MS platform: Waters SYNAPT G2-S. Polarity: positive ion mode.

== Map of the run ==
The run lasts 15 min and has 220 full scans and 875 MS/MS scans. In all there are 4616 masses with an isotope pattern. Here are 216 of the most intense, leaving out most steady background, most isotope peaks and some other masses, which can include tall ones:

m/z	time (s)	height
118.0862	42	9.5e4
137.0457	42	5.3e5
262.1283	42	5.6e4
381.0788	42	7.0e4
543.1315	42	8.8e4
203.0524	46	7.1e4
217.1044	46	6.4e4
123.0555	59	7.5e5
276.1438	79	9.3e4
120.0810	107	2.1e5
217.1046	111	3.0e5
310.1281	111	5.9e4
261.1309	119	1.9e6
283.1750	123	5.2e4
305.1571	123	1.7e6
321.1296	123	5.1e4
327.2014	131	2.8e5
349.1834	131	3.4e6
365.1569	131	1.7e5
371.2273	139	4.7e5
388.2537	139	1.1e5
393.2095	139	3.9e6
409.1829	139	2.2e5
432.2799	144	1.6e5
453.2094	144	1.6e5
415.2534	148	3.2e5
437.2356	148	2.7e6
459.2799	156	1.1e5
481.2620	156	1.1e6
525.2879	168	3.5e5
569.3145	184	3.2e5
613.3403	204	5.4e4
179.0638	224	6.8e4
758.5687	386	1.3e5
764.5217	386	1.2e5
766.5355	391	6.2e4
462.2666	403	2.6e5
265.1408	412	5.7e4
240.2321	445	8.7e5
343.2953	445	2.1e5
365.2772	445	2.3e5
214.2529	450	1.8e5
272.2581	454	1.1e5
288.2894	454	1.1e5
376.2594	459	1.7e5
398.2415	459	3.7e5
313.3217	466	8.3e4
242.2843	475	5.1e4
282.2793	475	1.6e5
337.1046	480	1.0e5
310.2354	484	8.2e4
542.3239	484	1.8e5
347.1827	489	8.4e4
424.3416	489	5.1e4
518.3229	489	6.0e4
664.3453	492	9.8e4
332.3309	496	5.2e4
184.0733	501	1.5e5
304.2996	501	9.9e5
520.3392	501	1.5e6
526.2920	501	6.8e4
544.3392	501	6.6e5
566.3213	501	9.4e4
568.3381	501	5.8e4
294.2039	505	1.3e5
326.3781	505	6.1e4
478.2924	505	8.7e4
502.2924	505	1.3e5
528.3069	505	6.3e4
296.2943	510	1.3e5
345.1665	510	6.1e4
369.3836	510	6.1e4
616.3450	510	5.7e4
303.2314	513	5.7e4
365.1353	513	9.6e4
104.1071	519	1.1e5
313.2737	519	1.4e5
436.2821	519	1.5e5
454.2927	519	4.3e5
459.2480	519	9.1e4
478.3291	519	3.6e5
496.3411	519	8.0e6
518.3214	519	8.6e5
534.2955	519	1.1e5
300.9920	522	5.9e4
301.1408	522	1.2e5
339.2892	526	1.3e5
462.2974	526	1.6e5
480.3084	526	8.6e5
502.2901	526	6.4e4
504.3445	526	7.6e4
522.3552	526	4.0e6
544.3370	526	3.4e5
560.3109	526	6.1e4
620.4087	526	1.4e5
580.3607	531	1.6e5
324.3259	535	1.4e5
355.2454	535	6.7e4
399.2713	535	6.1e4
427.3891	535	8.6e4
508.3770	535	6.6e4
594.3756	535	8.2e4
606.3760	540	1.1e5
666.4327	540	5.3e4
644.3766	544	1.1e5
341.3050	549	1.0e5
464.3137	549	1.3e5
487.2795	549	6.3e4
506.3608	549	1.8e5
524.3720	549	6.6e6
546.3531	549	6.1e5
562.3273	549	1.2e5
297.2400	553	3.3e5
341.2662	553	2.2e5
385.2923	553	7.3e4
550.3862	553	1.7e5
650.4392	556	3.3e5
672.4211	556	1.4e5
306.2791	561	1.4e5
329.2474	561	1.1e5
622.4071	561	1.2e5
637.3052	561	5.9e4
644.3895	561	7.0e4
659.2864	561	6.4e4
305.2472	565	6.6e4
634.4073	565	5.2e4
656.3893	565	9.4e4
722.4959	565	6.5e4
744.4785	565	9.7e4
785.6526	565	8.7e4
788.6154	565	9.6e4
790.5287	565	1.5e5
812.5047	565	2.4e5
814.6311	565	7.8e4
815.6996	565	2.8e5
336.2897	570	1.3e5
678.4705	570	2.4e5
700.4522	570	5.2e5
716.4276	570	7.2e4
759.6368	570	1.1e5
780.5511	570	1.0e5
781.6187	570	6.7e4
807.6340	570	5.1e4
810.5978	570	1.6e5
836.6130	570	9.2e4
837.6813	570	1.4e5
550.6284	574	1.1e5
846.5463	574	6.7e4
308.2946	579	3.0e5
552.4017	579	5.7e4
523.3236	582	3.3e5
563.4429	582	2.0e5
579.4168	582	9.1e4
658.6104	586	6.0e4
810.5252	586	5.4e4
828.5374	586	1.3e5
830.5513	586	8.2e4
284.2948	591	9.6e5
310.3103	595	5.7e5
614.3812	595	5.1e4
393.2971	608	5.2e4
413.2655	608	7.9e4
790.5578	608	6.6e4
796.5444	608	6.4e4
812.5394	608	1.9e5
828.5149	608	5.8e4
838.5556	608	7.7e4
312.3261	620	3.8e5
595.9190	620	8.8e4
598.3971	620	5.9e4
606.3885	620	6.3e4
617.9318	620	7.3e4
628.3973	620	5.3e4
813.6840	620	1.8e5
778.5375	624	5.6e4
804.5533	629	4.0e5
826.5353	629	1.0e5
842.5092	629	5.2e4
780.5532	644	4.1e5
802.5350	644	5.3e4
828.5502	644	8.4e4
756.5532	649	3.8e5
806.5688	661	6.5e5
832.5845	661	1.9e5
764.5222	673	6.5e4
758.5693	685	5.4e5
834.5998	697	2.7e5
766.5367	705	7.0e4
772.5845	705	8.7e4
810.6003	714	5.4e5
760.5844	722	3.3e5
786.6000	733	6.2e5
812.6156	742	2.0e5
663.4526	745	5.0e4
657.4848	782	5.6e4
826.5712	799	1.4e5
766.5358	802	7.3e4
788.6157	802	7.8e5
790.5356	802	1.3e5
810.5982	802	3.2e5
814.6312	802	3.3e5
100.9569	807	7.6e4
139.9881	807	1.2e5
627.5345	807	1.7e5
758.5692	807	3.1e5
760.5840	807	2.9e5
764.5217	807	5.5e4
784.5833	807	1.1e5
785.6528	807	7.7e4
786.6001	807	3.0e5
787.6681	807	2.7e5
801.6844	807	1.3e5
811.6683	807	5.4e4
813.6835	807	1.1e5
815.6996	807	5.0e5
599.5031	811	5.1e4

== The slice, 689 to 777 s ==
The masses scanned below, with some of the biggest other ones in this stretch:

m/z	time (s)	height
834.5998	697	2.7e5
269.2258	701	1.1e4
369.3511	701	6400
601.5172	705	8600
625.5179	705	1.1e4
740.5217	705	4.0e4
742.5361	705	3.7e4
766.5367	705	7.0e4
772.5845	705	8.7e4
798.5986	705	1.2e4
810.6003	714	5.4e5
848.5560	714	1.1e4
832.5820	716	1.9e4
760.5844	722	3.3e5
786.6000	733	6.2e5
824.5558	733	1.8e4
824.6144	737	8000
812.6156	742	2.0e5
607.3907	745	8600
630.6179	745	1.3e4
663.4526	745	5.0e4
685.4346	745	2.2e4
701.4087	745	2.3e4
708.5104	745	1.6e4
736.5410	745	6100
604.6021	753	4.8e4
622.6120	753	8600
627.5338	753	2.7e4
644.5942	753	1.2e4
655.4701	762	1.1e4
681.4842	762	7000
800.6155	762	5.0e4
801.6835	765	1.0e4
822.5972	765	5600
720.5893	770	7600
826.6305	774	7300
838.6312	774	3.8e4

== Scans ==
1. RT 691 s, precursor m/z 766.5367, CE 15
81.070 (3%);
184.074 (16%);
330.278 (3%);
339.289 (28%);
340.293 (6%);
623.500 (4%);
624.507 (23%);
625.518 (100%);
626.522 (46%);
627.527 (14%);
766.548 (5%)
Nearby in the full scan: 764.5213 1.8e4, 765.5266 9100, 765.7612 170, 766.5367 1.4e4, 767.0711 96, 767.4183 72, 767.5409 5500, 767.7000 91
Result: Mass differences fit C2H8NO4P to 625.518. The ion is C43H77NO8P+.

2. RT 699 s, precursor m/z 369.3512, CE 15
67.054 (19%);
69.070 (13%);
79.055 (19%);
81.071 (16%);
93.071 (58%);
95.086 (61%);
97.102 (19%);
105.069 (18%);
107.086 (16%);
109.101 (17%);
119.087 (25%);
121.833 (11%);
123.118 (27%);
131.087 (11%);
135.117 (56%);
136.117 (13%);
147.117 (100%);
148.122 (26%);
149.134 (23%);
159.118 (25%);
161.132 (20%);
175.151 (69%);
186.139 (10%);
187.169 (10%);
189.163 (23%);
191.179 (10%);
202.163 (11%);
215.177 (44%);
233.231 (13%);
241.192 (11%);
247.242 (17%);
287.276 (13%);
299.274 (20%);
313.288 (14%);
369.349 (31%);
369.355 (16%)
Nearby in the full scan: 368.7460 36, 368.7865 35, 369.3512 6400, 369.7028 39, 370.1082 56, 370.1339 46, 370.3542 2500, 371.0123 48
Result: The ion is C27H45+. Class: Steroids and steroid derivatives.

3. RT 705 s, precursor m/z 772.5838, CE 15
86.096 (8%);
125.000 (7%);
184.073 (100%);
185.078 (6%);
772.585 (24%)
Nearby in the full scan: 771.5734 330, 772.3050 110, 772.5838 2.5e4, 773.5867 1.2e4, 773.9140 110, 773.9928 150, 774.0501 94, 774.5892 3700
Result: The ion is C43H83NO8P+. Class: Glycerophospholipids.

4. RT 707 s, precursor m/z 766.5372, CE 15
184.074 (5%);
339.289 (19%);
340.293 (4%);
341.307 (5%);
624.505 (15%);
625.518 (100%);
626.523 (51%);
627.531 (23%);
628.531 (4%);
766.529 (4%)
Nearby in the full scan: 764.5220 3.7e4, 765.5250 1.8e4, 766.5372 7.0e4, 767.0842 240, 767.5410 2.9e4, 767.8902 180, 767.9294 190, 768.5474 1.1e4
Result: The ion is C43H77NO8P+. Class: Glycerophospholipids.

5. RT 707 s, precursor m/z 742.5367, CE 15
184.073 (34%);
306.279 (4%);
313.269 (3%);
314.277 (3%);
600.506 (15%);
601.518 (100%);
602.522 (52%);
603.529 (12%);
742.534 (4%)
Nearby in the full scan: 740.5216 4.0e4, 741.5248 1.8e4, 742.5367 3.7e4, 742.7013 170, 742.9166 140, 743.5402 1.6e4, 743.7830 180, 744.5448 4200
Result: The ion is C41H77NO8P+. Class: Glycerophospholipids.

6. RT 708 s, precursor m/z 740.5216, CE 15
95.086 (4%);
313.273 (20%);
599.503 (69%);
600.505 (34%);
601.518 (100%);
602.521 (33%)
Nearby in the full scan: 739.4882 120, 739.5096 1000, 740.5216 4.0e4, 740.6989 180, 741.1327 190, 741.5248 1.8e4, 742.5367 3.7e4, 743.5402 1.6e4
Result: Fragments are those of a phosphatidylethanolamine. Mass fits PE 36:4, C41H74NO8P, as [M+H]+. Only the total of carbons and double bonds is known.

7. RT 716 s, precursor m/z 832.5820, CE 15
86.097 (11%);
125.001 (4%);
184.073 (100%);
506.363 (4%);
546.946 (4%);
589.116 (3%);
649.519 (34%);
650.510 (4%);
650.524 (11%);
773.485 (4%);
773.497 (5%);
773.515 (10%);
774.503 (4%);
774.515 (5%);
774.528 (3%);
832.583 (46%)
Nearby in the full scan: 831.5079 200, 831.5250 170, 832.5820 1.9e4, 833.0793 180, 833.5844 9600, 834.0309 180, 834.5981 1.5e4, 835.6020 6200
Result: The ion is C46H84NNaO8P+. Class: Glycerophospholipids. Another ion of the same compound would help confirm this.

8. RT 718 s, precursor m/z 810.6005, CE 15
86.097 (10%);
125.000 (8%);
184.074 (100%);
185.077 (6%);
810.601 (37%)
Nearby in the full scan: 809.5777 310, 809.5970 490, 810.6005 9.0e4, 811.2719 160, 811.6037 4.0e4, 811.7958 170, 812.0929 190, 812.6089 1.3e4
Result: Likely formula C46H84NO8P ([M+H]+, ion C46H85NO8P+). Class: Glycerophospholipids.

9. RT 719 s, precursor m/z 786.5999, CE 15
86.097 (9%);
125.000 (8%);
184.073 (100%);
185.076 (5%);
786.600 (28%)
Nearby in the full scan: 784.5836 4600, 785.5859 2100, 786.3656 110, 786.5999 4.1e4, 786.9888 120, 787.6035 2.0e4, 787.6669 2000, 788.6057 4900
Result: The ion is C44H85NO8P+. Class: Glycerophospholipids.

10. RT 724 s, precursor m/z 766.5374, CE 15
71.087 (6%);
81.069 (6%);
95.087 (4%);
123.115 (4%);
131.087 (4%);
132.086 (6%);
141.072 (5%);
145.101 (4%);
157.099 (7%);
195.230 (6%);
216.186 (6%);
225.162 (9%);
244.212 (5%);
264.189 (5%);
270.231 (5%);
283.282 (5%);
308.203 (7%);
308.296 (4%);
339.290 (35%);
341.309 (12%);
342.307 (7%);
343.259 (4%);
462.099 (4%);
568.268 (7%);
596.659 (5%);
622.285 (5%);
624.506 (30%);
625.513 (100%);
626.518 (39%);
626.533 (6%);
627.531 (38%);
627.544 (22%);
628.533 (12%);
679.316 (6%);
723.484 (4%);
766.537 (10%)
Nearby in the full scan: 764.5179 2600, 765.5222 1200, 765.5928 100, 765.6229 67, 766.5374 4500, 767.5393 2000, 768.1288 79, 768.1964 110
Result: The ion is C43H77NO8P+.

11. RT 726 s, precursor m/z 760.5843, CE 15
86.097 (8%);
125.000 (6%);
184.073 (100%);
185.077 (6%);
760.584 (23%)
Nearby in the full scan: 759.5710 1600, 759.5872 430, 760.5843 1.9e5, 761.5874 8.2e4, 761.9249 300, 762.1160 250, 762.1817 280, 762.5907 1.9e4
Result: phosphatidylcholine; PC 34:1; C42H82NO8P; [M+H]+.

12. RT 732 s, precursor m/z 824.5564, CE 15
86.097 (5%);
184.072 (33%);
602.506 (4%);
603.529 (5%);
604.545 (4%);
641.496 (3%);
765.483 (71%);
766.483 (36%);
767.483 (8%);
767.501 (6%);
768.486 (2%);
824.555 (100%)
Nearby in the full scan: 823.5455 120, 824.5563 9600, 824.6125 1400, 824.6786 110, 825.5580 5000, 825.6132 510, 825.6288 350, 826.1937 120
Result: Mass differences fit C3H9N to 765.483. The ion is C44H84KNO8P+. Another ion of the same compound would help confirm this.

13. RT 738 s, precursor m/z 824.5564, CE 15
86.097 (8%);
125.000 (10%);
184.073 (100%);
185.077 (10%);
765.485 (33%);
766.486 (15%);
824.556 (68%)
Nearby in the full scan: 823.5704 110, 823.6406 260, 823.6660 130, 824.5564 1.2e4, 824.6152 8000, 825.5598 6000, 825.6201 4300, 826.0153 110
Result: [M+K]+ of PC 36:2, C44H84NO8P. Another ion of the same compound would help confirm this.

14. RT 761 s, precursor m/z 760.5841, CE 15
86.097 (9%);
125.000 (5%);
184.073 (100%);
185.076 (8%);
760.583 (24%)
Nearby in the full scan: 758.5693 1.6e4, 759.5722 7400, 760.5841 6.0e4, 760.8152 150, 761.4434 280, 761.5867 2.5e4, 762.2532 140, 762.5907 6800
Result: [M+H]+ of PC 34:1, C42H82NO8P (rule-based lipid annotation).

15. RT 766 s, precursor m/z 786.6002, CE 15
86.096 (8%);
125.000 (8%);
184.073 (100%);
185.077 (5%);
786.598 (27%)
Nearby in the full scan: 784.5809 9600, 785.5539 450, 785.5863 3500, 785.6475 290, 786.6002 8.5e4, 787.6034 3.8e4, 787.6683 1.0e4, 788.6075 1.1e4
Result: This mass peaks at the same time as that of scan 13, and the two masses fit one molecule, C44H84NO8P, as [M+K]+ there and [M+H]+ here. PC 36:2, C44H84NO8P, [M+H]+; phosphatidylcholine by its class-specific fragments.

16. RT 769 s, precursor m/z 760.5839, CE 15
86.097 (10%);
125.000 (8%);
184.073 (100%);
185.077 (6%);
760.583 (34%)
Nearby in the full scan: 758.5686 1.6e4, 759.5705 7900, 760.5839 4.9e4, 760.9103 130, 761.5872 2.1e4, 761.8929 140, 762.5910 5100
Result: Level 3: PC 34:1 | C42H82NO8P | [M+H]+.

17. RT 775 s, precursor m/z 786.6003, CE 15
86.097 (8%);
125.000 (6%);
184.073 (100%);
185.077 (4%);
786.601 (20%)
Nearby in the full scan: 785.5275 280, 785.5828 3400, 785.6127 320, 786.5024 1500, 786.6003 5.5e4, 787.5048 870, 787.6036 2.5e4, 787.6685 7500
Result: This mass peaks at the same time as that of scan 13, and together they fit one molecule, C44H84NO8P, as [M+K]+ there and [M+H]+ here. Fragments are those of a phosphatidylcholine. Mass fits PC 36:2, C44H84NO8P, as [M+H]+. Sum composition; the individual chains are not resolved.

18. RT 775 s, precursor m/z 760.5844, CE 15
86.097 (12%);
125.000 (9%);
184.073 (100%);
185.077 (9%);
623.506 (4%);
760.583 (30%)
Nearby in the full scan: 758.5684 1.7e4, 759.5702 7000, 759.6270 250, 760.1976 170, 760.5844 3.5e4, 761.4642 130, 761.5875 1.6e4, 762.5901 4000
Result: Fragments are those of a phosphatidylcholine. Mass fits PC 34:1, C42H82NO8P, as [M+H]+.

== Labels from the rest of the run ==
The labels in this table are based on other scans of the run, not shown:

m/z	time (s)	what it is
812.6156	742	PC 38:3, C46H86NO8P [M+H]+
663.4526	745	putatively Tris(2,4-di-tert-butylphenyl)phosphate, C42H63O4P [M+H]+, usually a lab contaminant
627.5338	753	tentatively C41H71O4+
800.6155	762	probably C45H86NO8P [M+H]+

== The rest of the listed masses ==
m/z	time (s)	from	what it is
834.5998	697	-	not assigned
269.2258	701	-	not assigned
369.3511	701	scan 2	C27H45+
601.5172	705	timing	probably an in-source fragment of the molecule that gives 740.5217 (PE 36:4)
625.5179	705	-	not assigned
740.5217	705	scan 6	PE 36:4, C41H74NO8P [M+H]+
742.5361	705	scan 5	C41H77NO8P+
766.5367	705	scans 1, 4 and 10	probably C43H77NO8P+
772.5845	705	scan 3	C43H83NO8P+
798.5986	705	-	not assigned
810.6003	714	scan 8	probably C46H84NO8P [M+H]+
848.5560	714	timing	probably [M+K]+ of the molecule that gives 810.6003 (C46H84NO8P)
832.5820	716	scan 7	probably C46H84NNaO8P+
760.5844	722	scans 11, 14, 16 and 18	PC 34:1, C42H82NO8P [M+H]+
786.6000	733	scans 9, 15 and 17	PC 36:2, C44H84NO8P [M+H]+
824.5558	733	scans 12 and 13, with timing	probably [M+K]+ of the molecule that gives 786.6000 (PC 36:2)
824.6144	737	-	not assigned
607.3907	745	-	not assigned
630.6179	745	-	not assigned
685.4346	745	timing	probably [M+Na]+ of the molecule that gives 663.4526 (putatively Tris(2,4-di-tert-butylphenyl)phosphate), usually a lab contaminant
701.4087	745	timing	probably [M+K]+ of the molecule that gives 663.4526 (putatively Tris(2,4-di-tert-butylphenyl)phosphate), usually a lab contaminant
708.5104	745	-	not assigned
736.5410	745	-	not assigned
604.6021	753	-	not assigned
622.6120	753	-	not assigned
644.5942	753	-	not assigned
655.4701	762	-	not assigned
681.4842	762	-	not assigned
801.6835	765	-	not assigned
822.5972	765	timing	probably [M+Na]+ of the molecule that gives 800.6155 (C45H86NO8P)
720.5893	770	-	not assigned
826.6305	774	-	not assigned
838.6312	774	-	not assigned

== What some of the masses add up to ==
- At 705 s, 2 masses probably come from one molecule, PE 36:4 (C41H74NO8P): 740.5217 [M+H]+ and 601.5172 fragment.
- At 714 s, 2 masses probably come from one molecule, C46H84NO8P: 810.6003 [M+H]+ and 848.5560 [M+K]+.
- At 733 s, 2 masses probably come from one molecule, PC 36:2 (C44H84NO8P): 786.6000 [M+H]+ and 824.5558 [M+K]+.
- At 745 s, 3 masses probably come from one molecule, putatively Tris(2,4-di-tert-butylphenyl)phosphate (C42H63O4P), usually a lab contaminant: 663.4526 [M+H]+, 685.4346 [M+Na]+ and 701.4087 [M+K]+.
- At 762 s, 2 masses probably come from one molecule, C45H86NO8P: 800.6155 [M+H]+ and 822.5972 [M+Na]+.